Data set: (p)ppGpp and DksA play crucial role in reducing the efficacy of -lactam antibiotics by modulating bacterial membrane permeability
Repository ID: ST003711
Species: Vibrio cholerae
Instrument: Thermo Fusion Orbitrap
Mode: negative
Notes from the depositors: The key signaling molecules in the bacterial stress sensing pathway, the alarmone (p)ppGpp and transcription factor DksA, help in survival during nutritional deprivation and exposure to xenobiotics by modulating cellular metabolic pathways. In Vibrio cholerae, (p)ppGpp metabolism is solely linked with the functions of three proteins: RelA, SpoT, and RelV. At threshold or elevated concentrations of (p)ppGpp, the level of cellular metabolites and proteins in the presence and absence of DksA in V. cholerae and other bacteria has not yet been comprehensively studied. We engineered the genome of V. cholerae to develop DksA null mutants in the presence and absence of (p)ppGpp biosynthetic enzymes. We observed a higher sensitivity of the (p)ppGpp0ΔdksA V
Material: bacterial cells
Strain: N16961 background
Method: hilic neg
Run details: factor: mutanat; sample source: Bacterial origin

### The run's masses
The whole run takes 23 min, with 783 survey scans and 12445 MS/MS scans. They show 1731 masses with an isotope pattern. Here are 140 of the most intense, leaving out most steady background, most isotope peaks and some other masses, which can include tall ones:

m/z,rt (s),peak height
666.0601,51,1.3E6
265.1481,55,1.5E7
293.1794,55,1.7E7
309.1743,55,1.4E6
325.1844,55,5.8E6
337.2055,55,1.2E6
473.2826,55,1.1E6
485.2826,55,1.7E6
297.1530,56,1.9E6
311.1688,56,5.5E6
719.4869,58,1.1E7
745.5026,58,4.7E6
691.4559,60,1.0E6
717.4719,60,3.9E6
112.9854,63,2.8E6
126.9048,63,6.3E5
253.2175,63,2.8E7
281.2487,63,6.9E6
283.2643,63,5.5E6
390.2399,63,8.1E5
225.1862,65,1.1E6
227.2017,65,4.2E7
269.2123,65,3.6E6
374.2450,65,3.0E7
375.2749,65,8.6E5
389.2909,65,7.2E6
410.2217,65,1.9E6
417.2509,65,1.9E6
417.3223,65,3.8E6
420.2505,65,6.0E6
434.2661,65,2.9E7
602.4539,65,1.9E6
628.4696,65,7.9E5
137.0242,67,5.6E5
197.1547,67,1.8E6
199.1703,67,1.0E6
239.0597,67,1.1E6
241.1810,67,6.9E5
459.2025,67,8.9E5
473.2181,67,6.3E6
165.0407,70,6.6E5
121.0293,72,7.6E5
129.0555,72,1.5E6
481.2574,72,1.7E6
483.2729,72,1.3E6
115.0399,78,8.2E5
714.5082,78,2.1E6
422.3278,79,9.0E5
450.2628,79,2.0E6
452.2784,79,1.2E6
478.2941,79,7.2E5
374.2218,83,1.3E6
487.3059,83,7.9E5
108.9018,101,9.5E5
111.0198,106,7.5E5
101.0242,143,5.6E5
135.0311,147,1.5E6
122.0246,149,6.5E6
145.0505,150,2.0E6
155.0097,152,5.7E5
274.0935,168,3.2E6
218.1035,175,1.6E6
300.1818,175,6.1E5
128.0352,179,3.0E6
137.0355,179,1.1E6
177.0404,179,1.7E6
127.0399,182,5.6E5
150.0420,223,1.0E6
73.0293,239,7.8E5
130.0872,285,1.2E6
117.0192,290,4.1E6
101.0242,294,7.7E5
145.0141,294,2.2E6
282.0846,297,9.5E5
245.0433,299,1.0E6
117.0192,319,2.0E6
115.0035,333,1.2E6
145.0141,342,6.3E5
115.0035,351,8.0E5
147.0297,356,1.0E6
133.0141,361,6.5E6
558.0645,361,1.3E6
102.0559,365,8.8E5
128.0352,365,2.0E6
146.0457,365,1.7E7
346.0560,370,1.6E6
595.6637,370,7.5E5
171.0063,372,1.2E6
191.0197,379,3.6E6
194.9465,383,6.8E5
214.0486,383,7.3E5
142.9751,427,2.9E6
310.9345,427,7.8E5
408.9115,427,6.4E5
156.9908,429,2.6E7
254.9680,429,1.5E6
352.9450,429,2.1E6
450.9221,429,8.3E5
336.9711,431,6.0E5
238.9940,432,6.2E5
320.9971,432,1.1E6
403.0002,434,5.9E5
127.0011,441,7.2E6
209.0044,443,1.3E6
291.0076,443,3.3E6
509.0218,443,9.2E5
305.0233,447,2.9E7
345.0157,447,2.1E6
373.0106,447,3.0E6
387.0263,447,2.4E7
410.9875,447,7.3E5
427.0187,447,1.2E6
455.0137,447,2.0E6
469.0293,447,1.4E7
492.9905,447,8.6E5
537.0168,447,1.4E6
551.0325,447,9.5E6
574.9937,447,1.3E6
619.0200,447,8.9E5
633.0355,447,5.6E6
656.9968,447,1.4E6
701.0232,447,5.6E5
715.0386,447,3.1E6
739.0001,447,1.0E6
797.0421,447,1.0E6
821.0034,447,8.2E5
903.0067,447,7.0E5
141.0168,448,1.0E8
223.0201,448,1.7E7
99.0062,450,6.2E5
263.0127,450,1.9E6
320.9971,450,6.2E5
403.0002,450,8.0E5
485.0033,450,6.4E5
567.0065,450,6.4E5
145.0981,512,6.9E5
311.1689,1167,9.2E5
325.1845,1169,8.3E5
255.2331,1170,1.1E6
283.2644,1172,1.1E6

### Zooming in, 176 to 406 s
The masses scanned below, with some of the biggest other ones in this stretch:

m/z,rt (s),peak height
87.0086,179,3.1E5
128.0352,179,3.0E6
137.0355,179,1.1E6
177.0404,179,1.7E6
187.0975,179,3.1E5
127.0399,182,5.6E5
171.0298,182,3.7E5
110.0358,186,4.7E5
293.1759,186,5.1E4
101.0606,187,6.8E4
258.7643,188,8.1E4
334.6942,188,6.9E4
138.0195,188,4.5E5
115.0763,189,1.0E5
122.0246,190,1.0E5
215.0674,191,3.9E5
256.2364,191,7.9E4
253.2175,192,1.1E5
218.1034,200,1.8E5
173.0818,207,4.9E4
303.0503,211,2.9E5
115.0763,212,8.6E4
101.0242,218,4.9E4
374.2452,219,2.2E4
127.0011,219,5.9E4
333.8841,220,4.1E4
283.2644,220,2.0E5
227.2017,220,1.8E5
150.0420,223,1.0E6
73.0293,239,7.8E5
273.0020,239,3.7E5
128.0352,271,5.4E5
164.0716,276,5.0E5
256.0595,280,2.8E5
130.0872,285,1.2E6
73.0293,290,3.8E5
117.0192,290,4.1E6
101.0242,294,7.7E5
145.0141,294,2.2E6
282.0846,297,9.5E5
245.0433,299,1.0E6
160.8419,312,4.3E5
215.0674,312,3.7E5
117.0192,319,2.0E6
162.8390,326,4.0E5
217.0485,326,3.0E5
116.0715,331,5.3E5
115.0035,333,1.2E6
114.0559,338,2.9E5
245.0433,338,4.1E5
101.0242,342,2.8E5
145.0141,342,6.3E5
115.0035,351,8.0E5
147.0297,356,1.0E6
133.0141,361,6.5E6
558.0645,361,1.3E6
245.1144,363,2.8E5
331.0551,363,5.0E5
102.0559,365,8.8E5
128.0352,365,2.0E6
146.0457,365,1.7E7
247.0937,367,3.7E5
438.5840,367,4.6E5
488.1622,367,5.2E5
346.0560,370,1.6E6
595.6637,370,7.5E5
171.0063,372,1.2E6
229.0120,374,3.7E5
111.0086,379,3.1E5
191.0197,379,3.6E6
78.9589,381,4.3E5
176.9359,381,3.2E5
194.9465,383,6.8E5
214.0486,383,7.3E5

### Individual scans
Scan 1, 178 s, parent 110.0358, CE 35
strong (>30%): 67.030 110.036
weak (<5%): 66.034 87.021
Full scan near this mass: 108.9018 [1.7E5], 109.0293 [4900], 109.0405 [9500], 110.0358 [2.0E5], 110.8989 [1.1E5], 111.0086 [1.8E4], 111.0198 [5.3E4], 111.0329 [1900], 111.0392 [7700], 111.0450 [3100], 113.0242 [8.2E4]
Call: Tentative composition C4H4N3O-.
Assigned peaks:
- 67.030 C3H3N2- (loss of HNCO)
- 110.036 precursor

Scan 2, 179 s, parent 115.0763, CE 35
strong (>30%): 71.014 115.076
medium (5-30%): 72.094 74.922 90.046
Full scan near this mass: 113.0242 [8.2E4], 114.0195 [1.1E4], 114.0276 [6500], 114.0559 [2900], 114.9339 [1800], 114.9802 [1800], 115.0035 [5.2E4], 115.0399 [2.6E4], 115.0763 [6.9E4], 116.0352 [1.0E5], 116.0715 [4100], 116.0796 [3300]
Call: The ion is C6H11O2-. This scan alone may not settle the call. The spectrum may be mixed.
Assigned peaks:
- 71.014 C3H3O2- (loss of C3H8)
- 115.076 precursor

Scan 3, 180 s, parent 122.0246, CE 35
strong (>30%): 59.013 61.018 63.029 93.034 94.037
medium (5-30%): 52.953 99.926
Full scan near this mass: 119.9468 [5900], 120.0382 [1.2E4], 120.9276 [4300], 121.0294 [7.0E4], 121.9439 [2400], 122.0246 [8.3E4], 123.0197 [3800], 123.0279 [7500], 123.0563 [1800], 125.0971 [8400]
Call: Tentative composition C6H4NO2-. This scan alone may not settle the call.

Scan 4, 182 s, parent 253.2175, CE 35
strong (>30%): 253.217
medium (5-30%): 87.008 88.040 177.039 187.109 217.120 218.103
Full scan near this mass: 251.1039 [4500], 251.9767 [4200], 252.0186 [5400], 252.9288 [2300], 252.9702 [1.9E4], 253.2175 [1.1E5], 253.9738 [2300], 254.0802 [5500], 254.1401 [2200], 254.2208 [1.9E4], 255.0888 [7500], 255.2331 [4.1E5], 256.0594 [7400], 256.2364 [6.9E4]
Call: Tentative composition C16H29O2-.

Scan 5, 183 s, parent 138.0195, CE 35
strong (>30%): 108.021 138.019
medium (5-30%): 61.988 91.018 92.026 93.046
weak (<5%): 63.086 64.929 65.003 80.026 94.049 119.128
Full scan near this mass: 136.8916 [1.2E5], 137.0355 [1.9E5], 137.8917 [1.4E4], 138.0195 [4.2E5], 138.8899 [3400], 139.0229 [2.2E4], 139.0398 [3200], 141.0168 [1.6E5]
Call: The ion is C6H4NO3-.

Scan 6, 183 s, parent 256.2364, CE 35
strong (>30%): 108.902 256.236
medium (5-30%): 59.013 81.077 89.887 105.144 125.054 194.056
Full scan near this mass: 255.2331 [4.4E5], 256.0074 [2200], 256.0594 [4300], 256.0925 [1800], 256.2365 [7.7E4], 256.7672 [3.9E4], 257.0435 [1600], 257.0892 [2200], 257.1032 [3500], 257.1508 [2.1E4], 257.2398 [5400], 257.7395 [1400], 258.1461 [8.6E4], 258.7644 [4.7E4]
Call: The ion is C16H31O2-. What was isolated is the M+1 isotope of that ion.

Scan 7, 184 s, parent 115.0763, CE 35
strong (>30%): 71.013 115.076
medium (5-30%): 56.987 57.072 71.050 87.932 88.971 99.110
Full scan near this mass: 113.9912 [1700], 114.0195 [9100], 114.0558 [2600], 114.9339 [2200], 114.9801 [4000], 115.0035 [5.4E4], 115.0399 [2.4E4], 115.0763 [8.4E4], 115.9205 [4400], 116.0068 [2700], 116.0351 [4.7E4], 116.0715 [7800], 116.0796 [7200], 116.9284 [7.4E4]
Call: Tentative composition C6H11O2-. This scan alone may not settle the call. The spectrum may be mixed.
Assigned peaks:
- 71.013 C3H3O2- (loss of C3H8)
- 71.050 C4H7O- (loss of C2H4O)
- 115.076 precursor

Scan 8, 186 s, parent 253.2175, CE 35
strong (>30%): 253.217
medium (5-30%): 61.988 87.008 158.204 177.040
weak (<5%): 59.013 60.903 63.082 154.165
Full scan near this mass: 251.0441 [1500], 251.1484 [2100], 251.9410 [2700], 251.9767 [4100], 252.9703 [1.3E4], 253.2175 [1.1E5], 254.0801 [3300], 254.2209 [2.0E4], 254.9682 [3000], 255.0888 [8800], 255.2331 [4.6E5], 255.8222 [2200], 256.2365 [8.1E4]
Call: Tentative composition C16H29O2-.

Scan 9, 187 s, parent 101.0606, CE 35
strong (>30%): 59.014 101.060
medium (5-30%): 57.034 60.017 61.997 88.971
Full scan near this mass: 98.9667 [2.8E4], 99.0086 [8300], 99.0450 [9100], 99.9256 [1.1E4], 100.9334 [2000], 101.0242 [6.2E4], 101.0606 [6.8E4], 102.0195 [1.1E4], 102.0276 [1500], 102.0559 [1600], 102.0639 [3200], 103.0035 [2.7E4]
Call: Ion C5H9O2-, likely [M-H]- of C5H10O2; structure open.
Possible structures for C5H10O2 [M-H]- (probability):
- isovalerate, CC(C)CC(=O)O, p=0.31
- Propyl acetate, CCCOC(C)=O, p=0.11
- Isopropyl acetate, CC(=O)OC(C)C, p=0.07
- Pivalic acid, CC(C)(C)C(=O)O, p=0.05
- Methyl isobutyrate, COC(=O)C(C)C, p=0.04
- not listed, p=0.42
Assigned peaks:
- 57.034 C3H5O- (loss of C2H4O)
- 59.014 C2H3O2- (loss of C3H6)
- 101.060 precursor

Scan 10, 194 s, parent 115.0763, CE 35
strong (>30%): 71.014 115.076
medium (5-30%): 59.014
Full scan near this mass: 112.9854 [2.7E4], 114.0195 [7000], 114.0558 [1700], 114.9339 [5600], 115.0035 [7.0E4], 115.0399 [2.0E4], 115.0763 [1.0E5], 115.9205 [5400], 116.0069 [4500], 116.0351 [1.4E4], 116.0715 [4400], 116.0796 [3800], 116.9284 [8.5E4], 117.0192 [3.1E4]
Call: Ion C6H11O2-, likely [M-H]- of C6H12O2; structure open.
Possible structures for C6H12O2 [M-H]- (probability):
- 4-Methylvaleric acid, CC(C)CCC(=O)O, p=0.26
- 2-ethylbutyric acid, CCC(CC)C(=O)O, p=0.19
- hexanoate, CCCCCC(=O)O, p=0.06
- 2-Methylvaleric Acid, CCCC(C)C(=O)O, p=0.03
- not listed, p=0.46
Assigned peaks:
- 59.014 C2H3O2- (loss of C4H8)
- 71.014 C3H3O2- (loss of C3H8)
- 115.076 precursor

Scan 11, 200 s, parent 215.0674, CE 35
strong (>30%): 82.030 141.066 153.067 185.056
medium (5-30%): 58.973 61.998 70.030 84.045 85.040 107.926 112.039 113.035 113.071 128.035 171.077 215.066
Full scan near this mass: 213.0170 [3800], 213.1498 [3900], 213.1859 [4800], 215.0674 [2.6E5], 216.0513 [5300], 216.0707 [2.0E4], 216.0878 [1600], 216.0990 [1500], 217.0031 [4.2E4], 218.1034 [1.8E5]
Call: The ion is C8H11N2O5-. Likely class: Carboxylic acids and derivatives.
Assigned peaks:
- 70.030 C3H4NO-
- 82.030 C4H4NO-
- 84.045 C4H6NO-
- 85.040 C3H5N2O-
- 112.039 C5H6NO2-
- 113.035 C4H5N2O2-
- 113.071 C5H9N2O-
- 128.035 C5H6NO3- (loss of C3H5NO2)
- 141.066 C6H9N2O2- (loss of C2H2O3)
- 153.067 C7H9N2O2- (loss of CH2O3)
- 171.077 C7H11N2O3- (loss of CO2)
- 185.056 C7H9N2O4- (loss of CH2O)
- 215.066 precursor

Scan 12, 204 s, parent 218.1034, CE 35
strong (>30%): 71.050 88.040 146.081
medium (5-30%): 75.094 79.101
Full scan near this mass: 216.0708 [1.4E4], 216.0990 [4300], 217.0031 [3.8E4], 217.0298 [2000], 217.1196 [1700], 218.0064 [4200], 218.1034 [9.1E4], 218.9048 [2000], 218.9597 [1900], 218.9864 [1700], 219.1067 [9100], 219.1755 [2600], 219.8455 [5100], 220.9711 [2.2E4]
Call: The ion is C9H16NO5-. Likely class: Organooxygen compounds.
Assigned peaks:
- 71.050 C4H7O-
- 88.040 C3H6NO2-
- 146.081 C6H12NO3- (loss of C3H4O2)

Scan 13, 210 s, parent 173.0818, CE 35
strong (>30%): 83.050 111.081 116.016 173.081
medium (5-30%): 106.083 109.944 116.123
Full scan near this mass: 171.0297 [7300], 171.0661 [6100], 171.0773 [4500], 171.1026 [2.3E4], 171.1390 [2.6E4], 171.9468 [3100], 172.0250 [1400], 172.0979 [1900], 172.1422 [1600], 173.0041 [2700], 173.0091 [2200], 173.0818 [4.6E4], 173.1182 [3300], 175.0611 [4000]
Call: The ion is C8H13O4-.
Assigned peaks:
- 83.050 C5H7O- (loss of C3H6O3)
- 111.081 C7H11O- (loss of CH2O3)
- 173.081 precursor

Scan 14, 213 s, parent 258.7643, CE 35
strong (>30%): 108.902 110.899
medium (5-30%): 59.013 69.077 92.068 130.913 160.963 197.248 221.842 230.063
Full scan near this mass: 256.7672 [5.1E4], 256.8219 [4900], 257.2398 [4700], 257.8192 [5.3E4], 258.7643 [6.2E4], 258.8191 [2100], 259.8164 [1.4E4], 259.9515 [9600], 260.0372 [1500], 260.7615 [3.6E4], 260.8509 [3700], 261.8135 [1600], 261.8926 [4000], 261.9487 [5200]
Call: Likely inorganic or metal-containing ion.

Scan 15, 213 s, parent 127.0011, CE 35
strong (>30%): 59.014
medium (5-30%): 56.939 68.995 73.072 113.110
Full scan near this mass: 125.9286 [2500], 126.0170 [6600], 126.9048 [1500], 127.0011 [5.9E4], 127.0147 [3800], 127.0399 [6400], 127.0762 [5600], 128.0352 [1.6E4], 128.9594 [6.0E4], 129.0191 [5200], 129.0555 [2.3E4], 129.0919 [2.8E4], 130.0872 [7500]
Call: Tentative composition C3H2F3O2-. This scan alone may not settle the call. Some main peaks are unassigned, so the spectrum may be mixed.

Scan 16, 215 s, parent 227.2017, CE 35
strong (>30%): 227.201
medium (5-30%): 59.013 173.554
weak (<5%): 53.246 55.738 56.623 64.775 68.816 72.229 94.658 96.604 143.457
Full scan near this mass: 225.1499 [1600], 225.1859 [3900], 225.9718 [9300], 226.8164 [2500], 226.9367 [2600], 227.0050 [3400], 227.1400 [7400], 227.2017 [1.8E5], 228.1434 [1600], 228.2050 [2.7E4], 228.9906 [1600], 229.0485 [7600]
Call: The ion is C14H27O2-. This scan alone may not settle the call.

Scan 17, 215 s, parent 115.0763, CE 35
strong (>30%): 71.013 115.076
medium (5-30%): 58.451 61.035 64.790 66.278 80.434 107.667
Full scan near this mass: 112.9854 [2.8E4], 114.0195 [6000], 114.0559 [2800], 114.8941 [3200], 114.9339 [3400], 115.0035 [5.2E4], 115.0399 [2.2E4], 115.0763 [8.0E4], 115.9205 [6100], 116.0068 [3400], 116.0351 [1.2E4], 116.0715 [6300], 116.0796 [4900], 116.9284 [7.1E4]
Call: Tentative composition C6H11O2-. This scan alone may not settle the call. The spectrum may be mixed.

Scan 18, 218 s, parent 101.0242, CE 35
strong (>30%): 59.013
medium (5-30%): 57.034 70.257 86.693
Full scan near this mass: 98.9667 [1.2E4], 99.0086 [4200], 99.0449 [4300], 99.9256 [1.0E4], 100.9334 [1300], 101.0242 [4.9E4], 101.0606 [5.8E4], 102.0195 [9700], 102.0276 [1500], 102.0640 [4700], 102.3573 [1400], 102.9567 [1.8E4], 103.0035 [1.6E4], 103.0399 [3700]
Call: The ion is C4H5O3-. The spectrum may be mixed.
Assigned peaks:
- 57.034 C3H5O- (loss of CO2)
- 59.013 C2H3O2- (loss of C2H2O)

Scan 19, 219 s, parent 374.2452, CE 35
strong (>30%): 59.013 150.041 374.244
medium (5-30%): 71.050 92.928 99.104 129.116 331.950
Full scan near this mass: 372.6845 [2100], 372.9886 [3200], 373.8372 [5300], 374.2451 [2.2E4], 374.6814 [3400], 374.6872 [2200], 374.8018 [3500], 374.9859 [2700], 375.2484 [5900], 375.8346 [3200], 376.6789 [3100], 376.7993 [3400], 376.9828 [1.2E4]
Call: Tentative composition C21H32N3O3-. This ion alone may not settle the call.

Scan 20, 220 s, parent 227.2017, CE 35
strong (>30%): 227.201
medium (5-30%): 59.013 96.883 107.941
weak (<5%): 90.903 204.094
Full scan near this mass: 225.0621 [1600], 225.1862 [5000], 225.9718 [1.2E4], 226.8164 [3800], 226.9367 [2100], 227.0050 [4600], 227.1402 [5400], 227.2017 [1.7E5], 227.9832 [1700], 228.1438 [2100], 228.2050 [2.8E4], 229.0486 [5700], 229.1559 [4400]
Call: Ion C14H27O2-, likely [M-H]- of C14H28O2; structure open.

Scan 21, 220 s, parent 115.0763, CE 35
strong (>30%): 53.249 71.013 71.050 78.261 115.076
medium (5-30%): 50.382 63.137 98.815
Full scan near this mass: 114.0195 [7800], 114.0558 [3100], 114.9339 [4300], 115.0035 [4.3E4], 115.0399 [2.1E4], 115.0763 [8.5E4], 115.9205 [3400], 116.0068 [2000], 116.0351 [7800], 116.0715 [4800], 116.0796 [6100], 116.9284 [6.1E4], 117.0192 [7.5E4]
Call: Tentative composition C6H11O2-.

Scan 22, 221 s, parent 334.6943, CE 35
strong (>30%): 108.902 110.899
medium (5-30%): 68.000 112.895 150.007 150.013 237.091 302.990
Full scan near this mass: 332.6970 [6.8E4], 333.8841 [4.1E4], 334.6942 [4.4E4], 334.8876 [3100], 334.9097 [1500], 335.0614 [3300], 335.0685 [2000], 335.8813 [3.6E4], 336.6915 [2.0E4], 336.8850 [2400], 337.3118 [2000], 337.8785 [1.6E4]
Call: Likely inorganic or metal-containing ion.

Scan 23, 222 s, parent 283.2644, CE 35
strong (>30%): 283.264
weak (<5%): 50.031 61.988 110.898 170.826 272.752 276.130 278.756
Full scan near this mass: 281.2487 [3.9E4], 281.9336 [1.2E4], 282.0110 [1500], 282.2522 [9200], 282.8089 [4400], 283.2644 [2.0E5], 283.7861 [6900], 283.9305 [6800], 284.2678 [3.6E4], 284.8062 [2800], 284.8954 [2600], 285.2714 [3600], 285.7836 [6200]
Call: Tentative composition C18H35O2-.

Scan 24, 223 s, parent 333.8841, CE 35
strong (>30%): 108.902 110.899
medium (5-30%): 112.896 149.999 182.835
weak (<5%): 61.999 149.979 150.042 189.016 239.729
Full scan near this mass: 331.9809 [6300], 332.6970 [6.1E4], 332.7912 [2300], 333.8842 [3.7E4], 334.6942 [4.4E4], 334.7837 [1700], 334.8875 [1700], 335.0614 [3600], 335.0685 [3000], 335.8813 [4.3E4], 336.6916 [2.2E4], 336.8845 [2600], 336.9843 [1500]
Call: Likely inorganic or metal-containing ion.

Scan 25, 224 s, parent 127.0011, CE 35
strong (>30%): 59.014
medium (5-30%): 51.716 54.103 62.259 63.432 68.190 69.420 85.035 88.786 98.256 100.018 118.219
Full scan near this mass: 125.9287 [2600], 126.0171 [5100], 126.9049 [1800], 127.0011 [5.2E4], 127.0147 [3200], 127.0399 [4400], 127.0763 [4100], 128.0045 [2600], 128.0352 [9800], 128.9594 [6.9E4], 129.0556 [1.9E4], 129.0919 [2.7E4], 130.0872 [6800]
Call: Tentative composition C3H4NaO4-. This ion alone may not settle the call.
Assigned peaks:
- 59.014 C2H3O2- (loss of CHNaO2)

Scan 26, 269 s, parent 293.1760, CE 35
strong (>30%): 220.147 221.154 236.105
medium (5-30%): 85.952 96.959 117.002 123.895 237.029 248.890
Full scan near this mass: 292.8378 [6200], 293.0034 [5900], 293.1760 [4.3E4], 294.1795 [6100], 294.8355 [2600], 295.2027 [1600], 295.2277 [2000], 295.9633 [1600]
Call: The ion is C17H25O4-.
Assigned peaks:
- 220.147 C14H20O2-•
- 221.154 C14H21O2- (loss of C3H4O2)
- 236.105 C13H16O4-•

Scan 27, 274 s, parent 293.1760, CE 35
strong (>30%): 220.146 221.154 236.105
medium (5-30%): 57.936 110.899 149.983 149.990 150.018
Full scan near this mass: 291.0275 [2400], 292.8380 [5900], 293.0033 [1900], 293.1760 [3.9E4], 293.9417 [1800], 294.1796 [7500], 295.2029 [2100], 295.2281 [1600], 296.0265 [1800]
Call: The ion is C17H25O4-.
Assigned peaks:
- 220.146 C14H20O2-•
- 221.154 C14H21O2- (loss of C3H4O2)
- 236.105 C13H16O4-•

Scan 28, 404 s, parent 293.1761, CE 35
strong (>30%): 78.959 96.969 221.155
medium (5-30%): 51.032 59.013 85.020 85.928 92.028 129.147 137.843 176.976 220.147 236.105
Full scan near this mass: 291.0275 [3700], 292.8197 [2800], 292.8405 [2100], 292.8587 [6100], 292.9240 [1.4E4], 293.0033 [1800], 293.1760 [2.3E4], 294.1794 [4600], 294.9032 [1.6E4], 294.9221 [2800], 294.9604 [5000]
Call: The ion is C17H25O4-. Some main peaks are unassigned, so the spectrum may be mixed. The spectrum may be mixed.

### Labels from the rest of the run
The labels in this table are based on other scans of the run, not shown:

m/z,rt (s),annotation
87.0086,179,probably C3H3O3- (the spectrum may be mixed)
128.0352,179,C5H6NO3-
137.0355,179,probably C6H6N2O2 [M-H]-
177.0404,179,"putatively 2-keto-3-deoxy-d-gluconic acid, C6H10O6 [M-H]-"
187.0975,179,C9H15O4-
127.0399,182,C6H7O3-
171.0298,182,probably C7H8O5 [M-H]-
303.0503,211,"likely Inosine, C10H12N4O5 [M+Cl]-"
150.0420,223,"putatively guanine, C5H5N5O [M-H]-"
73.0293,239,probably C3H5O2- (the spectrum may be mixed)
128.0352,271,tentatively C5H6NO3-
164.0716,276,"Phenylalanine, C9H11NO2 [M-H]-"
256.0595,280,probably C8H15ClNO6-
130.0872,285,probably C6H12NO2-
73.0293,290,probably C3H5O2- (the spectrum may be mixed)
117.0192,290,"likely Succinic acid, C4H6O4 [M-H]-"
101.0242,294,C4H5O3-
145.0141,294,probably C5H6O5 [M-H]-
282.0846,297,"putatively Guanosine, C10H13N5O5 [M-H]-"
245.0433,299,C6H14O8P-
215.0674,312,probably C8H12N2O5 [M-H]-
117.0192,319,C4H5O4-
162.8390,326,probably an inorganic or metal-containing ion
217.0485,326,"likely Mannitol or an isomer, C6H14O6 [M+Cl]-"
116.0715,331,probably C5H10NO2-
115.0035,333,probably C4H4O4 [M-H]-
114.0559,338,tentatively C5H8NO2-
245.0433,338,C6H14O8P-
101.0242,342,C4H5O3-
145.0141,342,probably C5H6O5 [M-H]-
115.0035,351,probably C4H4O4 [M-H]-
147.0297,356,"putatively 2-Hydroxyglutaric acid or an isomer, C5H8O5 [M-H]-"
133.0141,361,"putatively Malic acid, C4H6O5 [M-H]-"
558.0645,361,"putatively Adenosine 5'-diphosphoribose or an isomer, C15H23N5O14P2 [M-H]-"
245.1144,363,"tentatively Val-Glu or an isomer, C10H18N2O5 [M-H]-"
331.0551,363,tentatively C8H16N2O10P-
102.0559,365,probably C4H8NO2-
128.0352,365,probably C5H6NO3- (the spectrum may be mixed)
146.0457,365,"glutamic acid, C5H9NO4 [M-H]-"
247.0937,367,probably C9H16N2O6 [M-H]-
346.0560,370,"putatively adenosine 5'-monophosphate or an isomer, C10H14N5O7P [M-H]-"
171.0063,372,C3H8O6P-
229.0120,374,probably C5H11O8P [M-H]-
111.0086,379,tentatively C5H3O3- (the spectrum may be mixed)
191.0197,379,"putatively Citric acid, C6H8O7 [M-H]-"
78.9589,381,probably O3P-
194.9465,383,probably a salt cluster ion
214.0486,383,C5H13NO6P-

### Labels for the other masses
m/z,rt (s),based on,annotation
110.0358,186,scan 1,tentatively C4H4N3O-
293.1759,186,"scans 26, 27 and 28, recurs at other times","C17H25O4- (perhaps background, or a peak's tail)"
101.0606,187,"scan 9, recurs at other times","probably C5H10O2 [M-H]- (perhaps background, or a peak's tail)"
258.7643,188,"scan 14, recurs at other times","probably an inorganic or metal-containing ion (perhaps background, or a peak's tail)"
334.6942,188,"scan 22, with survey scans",probably an isotope peak of 332.6970
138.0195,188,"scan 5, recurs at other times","probably C6H4NO3- (perhaps background, or a peak's tail)"
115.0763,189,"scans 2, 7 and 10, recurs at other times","probably C6H12O2 [M-H]- (perhaps background, or a peak's tail)"
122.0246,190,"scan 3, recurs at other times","tentatively C6H4NO2- (perhaps background, or a peak's tail)"
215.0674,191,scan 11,C8H11N2O5-
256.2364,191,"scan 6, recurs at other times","perhaps an isotope peak of C16H31O2- (perhaps background, or a peak's tail)"
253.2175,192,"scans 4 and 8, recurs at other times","tentatively C16H29O2- (perhaps background, or a peak's tail)"
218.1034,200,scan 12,C9H16NO5-
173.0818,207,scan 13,C8H13O4-
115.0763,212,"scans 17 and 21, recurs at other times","tentatively C6H11O2- (the spectrum may be mixed) (perhaps background, or a peak's tail)"
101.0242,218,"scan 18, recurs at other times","C4H5O3- (the spectrum may be mixed) (perhaps background, or a peak's tail)"
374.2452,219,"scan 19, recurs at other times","tentatively C21H32N3O3- (perhaps background, or a peak's tail)"
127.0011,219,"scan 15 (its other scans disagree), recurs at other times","tentatively C3H2F3O2- (the spectrum may be mixed) (perhaps background, or a peak's tail)"
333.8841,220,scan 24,probably an inorganic or metal-containing ion
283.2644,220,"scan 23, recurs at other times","tentatively C18H35O2- (perhaps background, or a peak's tail)"
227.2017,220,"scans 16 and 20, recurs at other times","probably C14H28O2 [M-H]- (perhaps background, or a peak's tail)"
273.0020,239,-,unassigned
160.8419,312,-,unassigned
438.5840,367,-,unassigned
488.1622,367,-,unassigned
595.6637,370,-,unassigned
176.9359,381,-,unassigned